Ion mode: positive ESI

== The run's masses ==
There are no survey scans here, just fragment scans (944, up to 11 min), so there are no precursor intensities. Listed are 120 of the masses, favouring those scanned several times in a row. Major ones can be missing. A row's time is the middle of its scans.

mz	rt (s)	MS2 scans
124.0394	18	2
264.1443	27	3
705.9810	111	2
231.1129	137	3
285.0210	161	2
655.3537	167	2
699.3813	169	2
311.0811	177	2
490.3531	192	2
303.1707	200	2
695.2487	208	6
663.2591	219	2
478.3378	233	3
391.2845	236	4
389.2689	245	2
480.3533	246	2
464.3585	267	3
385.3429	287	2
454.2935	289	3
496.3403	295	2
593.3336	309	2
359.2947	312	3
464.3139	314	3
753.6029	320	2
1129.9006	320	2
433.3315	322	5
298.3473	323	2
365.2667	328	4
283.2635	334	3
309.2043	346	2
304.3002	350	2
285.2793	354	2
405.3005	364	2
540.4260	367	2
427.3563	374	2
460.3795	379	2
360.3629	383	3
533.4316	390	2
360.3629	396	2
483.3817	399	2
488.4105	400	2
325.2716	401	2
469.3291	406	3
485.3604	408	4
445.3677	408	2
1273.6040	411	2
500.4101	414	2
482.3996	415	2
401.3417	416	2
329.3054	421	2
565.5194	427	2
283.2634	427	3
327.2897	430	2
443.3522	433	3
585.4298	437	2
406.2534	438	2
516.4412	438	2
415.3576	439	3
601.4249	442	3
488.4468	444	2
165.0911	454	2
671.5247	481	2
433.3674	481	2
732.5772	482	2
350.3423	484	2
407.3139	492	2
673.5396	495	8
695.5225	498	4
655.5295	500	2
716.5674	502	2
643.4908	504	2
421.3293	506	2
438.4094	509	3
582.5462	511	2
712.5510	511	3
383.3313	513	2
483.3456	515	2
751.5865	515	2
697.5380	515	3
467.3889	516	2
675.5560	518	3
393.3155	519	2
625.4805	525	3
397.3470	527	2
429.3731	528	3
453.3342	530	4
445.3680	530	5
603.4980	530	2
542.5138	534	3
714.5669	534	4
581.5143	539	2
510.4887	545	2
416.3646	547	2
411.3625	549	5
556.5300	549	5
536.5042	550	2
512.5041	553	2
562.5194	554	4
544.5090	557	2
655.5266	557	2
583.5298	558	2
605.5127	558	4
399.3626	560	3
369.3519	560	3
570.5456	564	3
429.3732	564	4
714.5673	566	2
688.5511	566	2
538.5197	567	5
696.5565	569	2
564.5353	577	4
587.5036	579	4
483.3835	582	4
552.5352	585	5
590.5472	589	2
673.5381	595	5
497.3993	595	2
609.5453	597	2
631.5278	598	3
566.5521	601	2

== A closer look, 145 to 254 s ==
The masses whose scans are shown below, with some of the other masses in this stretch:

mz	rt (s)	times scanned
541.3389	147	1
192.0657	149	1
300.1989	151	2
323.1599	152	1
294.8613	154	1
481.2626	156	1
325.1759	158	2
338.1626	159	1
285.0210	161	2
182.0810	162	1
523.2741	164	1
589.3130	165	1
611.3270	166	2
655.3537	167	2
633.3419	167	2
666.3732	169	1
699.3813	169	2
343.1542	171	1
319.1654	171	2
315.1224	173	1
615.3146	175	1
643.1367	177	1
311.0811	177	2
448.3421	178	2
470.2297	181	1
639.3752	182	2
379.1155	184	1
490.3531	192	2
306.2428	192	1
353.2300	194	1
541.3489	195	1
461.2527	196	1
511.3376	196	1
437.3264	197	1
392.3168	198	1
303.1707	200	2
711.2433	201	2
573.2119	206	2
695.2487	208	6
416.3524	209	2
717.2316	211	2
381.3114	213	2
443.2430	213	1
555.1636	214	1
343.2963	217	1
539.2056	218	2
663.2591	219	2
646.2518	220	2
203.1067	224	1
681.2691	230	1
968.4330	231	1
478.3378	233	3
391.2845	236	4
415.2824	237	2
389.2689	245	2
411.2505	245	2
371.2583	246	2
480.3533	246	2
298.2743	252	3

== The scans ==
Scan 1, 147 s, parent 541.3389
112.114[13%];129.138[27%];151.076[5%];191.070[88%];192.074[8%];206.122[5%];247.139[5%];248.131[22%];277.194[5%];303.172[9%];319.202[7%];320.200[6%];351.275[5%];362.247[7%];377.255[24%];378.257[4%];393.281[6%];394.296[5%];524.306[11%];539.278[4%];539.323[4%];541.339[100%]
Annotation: C30H45N4O5+; most likely C30H44N4O5 as [M+H]+. No structure assigned. Confidence 0.86.
Fragment ions: m/z 541.339 C30H45N4O5+ precursor; m/z 394.296 C23H40NO4+; m/z 377.255 C20H33N4O3+; m/z 351.275 C19H35N4O2+; m/z 320.200 C22H26NO+; m/z 319.202 C18H27N2O3+; m/z 277.194 C21H25+; m/z 248.131 C17H16N2+•; m/z 247.139 C9H19N4O4+; m/z 191.070 C11H11O3+; m/z 151.076 C9H11O2+; m/z 129.138 C7H17N2+

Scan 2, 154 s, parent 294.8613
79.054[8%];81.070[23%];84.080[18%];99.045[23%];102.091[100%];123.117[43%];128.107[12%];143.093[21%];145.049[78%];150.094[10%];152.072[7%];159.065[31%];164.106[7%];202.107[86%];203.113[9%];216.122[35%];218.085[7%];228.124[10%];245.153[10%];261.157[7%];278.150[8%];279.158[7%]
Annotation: By mass alone: 81.070 C6H9+, 79.054 C6H7+. Formula: undetermined. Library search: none.

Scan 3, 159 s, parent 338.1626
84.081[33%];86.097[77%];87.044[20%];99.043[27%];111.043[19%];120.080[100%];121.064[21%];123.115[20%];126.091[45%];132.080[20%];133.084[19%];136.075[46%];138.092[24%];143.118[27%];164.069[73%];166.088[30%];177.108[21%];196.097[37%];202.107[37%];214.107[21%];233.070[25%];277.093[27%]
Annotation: By mass alone: 143.118 C7H15N2O+, 132.080 C9H10N+, 87.044 C4H7O2+, 86.097 C5H12N+, 84.081 C5H10N+. Possible markers: 86.097 (leucine or isoleucine immonium), 84.081 (lysine or pipecolate immonium). Formula: undetermined. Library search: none.

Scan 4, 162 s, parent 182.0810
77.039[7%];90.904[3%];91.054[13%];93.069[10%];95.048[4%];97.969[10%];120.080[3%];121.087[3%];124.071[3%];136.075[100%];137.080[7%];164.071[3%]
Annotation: C9H12NO3+; most likely C9H11NO3 as [M+H]+. No structure assigned. Confidence 0.90.
Fragment ions: m/z 136.075 C8H10NO+; m/z 93.069 C7H9+; m/z 91.054 C7H7+; m/z 77.039 C6H5+

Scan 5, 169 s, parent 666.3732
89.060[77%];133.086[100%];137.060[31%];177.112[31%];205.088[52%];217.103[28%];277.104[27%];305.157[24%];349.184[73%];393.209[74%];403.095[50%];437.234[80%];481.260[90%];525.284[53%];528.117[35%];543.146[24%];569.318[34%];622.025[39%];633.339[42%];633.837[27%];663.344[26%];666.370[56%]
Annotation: By mass alone: 137.060 C8H9O2+, 133.086 C6H13O3+, 89.060 C4H9O2+. Possible markers: 133.086 (polyethylene glycol unit), 89.060 (polyethylene glycol unit). Formula: undetermined. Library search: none.

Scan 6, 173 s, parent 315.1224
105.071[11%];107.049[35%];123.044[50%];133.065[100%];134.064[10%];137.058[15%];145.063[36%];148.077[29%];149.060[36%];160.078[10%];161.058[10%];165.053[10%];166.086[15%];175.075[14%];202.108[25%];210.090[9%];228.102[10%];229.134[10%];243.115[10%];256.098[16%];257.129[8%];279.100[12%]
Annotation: C18H19O5+; most likely C18H18O5 as [M+H]+. No structure assigned. A better scan would help confirm this. Confidence 0.74.
Fragment ions: m/z 175.075 C11H11O2+; m/z 149.060 C9H9O2+; m/z 133.065 C9H9O+; m/z 123.044 C7H7O2+; m/z 107.049 C7H7O+; m/z 105.071 C8H9+
Chance of each structure for C18H18O5 [M+H]+: 5-Hydroxyenterolactone, O=C1OCC(Cc2cccc(O)c2)C1Cc1cc(O)cc(O)c1: 0.19; 4'-Hydroxyenterolactone, O=C1OCC(Cc2ccc(O)c(O)c2)C1Cc1cccc(O)c1: 0.07; 4-Hydroxyenterolactone, O=C1OCC(Cc2cccc(O)c2)C1Cc1ccc(O)c(O)c1: 0.06; 6'-Hydroxyenterolactone, O=C1OCC(Cc2cc(O)ccc2O)C1Cc1cccc(O)c1: 0.03; 6-Hydroxyenterolactone, O=C1OCC(Cc2cccc(O)c2)C1Cc1cc(O)ccc1O: 0.03; not listed: 0.62

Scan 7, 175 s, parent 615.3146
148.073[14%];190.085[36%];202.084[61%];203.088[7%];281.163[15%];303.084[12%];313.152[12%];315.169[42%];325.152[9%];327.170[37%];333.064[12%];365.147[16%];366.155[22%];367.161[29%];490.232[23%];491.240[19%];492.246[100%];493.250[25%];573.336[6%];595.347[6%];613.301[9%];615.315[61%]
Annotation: Tentatively Urobilinogen, CCC1=C(C)C(Cc2[nH]c(Cc3[nH]c(CC4NC(=O)C(C)=C4CC)c(C)c3CCC(=O)O)c(CCC(=O)O)c2C)NC1=O (C33H44N4O6, [M+Na]+). Confidence 0.52. Class: Tetrapyrroles and derivatives.
Fragment ions: m/z 615.315 C33H44N4NaO6+ precursor; m/z 492.246 C26H35N3NaO5+; m/z 491.240 C28H36NaO6+; m/z 490.232 C26H33N3NaO5+; m/z 367.161 C16H23N4O6+; m/z 366.155 C19H23N2NaO4+•; m/z 365.147 C19H22N2NaO4+; m/z 327.170 C19H23N2O3+; m/z 325.152 C17H22N2NaO3+; m/z 315.169 C16H24N2NaO3+; m/z 303.084 C14H16NaO6+; m/z 281.163 C16H22N2NaO+; m/z 202.084 C10H13NNaO2+; m/z 190.085 C9H13NNaO2+; m/z 148.073 C7H11NNaO+
Chance of each structure for C33H44N4O6 [M+Na]+: Urobilinogen, CCC1=C(C)C(Cc2[nH]c(Cc3[nH]c(CC4NC(=O)C(C)=C4CC)c(C)c3CCC(=O)O)c(CCC(=O)O)c2C)NC1=O: 0.52; CCC1=C(C)C(Cc2[nH]c(Cc3[nH]c(CC4NC(=O)C(CC)=C4C)c(C)c3CCC(=O)O)c(CCC(=O)O)c2C)NC1=O: 0.07; not listed: 0.41

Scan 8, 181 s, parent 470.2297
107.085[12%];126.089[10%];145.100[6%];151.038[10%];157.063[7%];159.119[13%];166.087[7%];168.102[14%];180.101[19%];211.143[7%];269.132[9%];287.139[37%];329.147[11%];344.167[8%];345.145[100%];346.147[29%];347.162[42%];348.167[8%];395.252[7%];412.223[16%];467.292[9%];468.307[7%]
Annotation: Formula: undetermined. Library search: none.

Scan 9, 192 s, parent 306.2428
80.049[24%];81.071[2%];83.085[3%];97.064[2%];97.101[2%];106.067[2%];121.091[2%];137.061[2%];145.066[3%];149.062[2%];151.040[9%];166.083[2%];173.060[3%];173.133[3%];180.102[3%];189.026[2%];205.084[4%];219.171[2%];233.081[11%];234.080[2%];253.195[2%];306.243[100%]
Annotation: Tentative composition C19H32NO2+. Confidence 0.85.
Fragment ions: m/z 306.243 C19H32NO2+ precursor; m/z 253.195 C19H25+; m/z 180.102 C10H14NO2+; m/z 173.133 C13H17+; m/z 97.101 C7H13+; m/z 83.085 C6H11+; m/z 80.049 C5H6N+

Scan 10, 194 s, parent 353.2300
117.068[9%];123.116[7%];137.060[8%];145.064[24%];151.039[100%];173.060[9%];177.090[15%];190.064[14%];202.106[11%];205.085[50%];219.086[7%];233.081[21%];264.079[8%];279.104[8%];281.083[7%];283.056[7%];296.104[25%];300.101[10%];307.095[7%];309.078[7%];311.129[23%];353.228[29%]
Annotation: By mass alone: 137.060 C8H9O2+, 123.116 C9H15+. Formula: undetermined. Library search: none.

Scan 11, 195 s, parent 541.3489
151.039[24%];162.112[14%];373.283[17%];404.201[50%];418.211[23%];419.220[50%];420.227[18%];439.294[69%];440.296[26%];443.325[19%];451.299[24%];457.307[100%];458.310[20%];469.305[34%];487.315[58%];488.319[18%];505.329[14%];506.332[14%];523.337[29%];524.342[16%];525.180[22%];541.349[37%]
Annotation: C28H49N2O8+; most likely C28H48N2O8 as [M+H]+. No structure assigned. Confidence 0.70.
Fragment ions: m/z 541.349 C28H49N2O8+ precursor; m/z 523.337 C28H47N2O7+; m/z 487.315 C25H45NO8+•; m/z 469.305 C25H43NO7+•; m/z 457.307 C27H41N2O4+; m/z 439.294 C27H39N2O3+; m/z 162.112 C7H16NO3+; m/z 151.039 C8H7O3+

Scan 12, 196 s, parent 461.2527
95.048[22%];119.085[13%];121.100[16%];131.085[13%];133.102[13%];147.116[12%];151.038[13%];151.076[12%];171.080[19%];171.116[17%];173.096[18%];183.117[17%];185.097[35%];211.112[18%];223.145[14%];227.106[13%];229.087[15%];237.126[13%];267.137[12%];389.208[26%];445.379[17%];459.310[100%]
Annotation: By mass alone: 171.116 C13H15+, 171.080 C12H11O+, 151.076 C9H11O2+, 131.085 C10H11+, 119.085 C9H11+. Formula: undetermined. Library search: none.

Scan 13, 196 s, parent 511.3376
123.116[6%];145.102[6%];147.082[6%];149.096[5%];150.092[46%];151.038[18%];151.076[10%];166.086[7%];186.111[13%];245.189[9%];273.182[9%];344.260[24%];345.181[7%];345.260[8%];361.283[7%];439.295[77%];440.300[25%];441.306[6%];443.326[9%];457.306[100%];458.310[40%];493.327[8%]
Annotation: C27H47N2O7+; most likely C27H46N2O7 as [M+H]+. No structure assigned. Confidence 0.73.
Fragment ions: m/z 493.327 C27H45N2O6+; m/z 457.306 C27H41N2O4+; m/z 439.295 C27H39N2O3+; m/z 273.182 C13H25N2O4+; m/z 166.086 C9H12NO2+; m/z 151.076 C9H11O2+; m/z 151.038 C8H7O3+; m/z 150.092 C9H12NO+; m/z 149.096 C10H13O+; m/z 123.116 C9H15+

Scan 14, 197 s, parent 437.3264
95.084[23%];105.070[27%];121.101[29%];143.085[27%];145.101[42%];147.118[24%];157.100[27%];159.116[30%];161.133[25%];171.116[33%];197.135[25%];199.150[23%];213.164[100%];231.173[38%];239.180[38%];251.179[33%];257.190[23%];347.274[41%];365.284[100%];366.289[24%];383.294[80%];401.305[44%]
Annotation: C26H45O5+; most likely C26H44O5 as [M+H]+. No structure assigned. Confidence 0.75. Class: Steroids and steroid derivatives.
Fragment ions: m/z 401.305 C26H41O3+; m/z 383.294 C26H39O2+; m/z 365.284 C26H37O+; m/z 347.274 C26H35+; m/z 239.180 C18H23+; m/z 213.164 C16H21+; m/z 161.133 C12H17+; m/z 159.116 C12H15+; m/z 145.101 C11H13+; m/z 143.085 C11H11+; m/z 121.101 C9H13+; m/z 105.070 C8H9+

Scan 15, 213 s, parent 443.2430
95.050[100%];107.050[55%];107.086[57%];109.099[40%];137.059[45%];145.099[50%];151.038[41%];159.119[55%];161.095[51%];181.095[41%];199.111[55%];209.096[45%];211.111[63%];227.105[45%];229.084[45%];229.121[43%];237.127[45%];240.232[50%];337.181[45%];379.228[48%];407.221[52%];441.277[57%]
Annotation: Composition C26H35O6+; not identified further.

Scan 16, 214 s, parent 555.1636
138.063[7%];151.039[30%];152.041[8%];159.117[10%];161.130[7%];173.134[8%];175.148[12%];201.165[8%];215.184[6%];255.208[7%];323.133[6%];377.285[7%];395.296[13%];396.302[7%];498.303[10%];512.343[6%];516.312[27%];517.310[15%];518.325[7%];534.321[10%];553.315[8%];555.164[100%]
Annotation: By mass alone: 159.117 C12H15+. Formula: undetermined. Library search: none.

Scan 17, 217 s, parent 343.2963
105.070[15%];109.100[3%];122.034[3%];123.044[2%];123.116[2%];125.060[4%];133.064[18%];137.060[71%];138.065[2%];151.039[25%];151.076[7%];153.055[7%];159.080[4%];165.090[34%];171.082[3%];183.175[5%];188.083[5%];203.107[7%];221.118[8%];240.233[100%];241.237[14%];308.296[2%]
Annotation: Tentative composition C19H39N2O3+. A better scan would help confirm this. Confidence 0.84.
Fragment ions: m/z 240.233 C15H30NO+; m/z 183.175 C12H23O+; m/z 165.090 C10H13O2+; m/z 159.080 C11H11O+; m/z 153.055 C8H9O3+; m/z 137.060 C8H9O2+; m/z 133.064 C9H9O+; m/z 105.070 C8H9+

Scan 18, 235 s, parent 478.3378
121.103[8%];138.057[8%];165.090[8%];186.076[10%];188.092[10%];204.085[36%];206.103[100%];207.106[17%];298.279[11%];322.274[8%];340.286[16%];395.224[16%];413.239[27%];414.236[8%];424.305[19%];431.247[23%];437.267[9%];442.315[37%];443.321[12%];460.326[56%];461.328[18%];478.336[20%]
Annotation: Mass differences fit 2 H2O to 442.315, 3 H2O to 424.305. Tentative formulas, best first: C24H48NO8+, score 0.74. The first would be C24H47NO8 as [M+H]+. Under C24H48NO8+: assigned product ions: 442.315 C24H44NO6+, 424.305 C24H42NO5+, 340.286 C20H38NO3+, 206.103 C8H16NO5+, 188.092 C8H14NO4+, 186.076 C8H12NO4+, 165.090 C10H13O2+. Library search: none.

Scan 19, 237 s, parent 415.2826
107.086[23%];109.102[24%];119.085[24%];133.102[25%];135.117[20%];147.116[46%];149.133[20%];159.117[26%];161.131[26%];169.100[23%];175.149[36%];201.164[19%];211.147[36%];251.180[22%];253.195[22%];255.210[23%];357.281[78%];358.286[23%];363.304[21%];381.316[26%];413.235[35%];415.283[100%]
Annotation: Composition C24H40NaO4+; not identified further. Confidence 0.92. Class: Steroids and steroid derivatives.
Fragment ions: m/z 415.283 C24H40NaO4+ precursor; m/z 255.210 C19H27+; m/z 211.147 C16H19+; m/z 201.164 C15H21+; m/z 175.149 C13H19+; m/z 159.117 C12H15+; m/z 149.133 C11H17+; m/z 147.116 C11H15+; m/z 135.117 C10H15+; m/z 119.085 C9H11+; m/z 109.102 C8H13+; m/z 107.086 C8H11+

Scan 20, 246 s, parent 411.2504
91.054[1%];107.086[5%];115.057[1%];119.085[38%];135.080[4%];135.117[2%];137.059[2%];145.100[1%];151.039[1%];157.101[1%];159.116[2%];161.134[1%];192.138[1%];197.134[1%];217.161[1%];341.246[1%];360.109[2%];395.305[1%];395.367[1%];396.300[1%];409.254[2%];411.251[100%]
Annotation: Tentative composition C24H36NaO4+. A better scan would help confirm this. Confidence 0.74.
Fragment ions: m/z 411.251 C24H36NaO4+ precursor; m/z 159.116 C12H15+; m/z 135.117 C10H15+; m/z 135.080 C9H11O+; m/z 119.085 C9H11+; m/z 107.086 C8H11+

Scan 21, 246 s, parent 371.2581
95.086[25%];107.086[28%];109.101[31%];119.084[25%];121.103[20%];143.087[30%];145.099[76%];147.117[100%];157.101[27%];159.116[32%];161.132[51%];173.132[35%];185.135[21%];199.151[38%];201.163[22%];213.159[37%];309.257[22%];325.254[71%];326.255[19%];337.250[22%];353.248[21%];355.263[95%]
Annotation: Composition C24H35O3+; not identified further.

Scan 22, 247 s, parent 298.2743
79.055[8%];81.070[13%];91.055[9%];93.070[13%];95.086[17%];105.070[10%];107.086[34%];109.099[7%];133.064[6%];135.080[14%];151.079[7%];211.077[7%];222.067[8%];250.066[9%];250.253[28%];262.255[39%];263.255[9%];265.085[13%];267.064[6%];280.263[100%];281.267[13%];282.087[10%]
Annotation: A weak lead: SPB 18:2;O2, C18H35NO2, [M+H]+. Confidence 0.56.
Fragment ions: m/z 280.263 C18H34NO+; m/z 250.253 C17H32N+; m/z 135.080 C9H11O+; m/z 107.086 C8H11+; m/z 105.070 C8H9+; m/z 95.086 C7H11+; m/z 93.070 C7H9+; m/z 91.055 C7H7+; m/z 81.070 C6H9+; m/z 79.055 C6H7+

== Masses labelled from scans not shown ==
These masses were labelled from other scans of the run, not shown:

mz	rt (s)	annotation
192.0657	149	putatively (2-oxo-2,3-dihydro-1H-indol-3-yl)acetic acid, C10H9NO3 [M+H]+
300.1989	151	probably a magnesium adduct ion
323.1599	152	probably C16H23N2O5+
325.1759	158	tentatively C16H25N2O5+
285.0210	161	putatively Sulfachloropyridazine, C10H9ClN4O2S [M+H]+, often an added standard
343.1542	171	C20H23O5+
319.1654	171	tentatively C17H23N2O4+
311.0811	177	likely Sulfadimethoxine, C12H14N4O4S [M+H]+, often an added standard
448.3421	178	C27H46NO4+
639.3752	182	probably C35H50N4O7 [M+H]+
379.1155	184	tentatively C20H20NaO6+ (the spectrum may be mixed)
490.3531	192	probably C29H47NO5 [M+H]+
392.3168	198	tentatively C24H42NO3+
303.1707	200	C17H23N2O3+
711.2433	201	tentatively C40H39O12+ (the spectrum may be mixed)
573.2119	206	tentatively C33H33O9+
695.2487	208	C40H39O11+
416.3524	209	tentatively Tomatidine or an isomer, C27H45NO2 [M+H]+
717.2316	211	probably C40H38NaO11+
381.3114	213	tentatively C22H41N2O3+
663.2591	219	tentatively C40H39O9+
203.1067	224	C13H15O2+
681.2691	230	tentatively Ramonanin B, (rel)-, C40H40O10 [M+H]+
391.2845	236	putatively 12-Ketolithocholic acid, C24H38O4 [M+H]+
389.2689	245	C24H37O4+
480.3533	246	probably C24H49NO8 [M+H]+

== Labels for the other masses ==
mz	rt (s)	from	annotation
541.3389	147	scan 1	probably C30H44N4O5 [M+H]+
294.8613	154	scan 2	unknown
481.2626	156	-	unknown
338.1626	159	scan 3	unknown
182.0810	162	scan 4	probably C9H11NO3 [M+H]+
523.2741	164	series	likely a PEG-type polymer or detergent, in a series with steps of C2H4O
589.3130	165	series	likely a PEG-type polymer or detergent, in a series with steps of C2H4O
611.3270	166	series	likely a PEG-type polymer or detergent, in a series with steps of C2H4O
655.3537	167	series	likely a PEG-type polymer or detergent, in a series with steps of C2H4O
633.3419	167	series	likely a PEG-type polymer or detergent, in a series with steps of C2H4O
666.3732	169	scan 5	unknown
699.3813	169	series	likely a PEG-type polymer or detergent, in a series with steps of C2H4O
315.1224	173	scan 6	probably C18H18O5 [M+H]+
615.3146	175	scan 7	tentatively Urobilinogen, C33H44N4O6 [M+Na]+
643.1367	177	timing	probably [2M+Na]+ of the molecule that gives 311.0811 (likely Sulfadimethoxine), often an added standard
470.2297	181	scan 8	unknown
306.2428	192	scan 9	tentatively C19H32NO2+
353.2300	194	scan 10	unknown
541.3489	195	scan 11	probably C28H48N2O8 [M+H]+
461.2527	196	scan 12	unknown
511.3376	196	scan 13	probably C27H46N2O7 [M+H]+
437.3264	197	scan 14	probably C26H44O5 [M+H]+
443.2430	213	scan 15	probably C26H35O6+
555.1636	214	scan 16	unknown
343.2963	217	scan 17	tentatively C19H39N2O3+
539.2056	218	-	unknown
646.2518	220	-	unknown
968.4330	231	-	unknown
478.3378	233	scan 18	unknown
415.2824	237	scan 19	C24H40NaO4+
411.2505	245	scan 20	tentatively C24H36NaO4+
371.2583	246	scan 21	probably C24H35O3+
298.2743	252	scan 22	tentatively SPB 18:2;O2, C18H35NO2 [M+H]+

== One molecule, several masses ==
- At 177 s, 2 masses probably come from one molecule, likely Sulfadimethoxine (C12H14N4O4S), often an added standard: 311.0811 [M+H]+ and 643.1367 [2M+Na]+.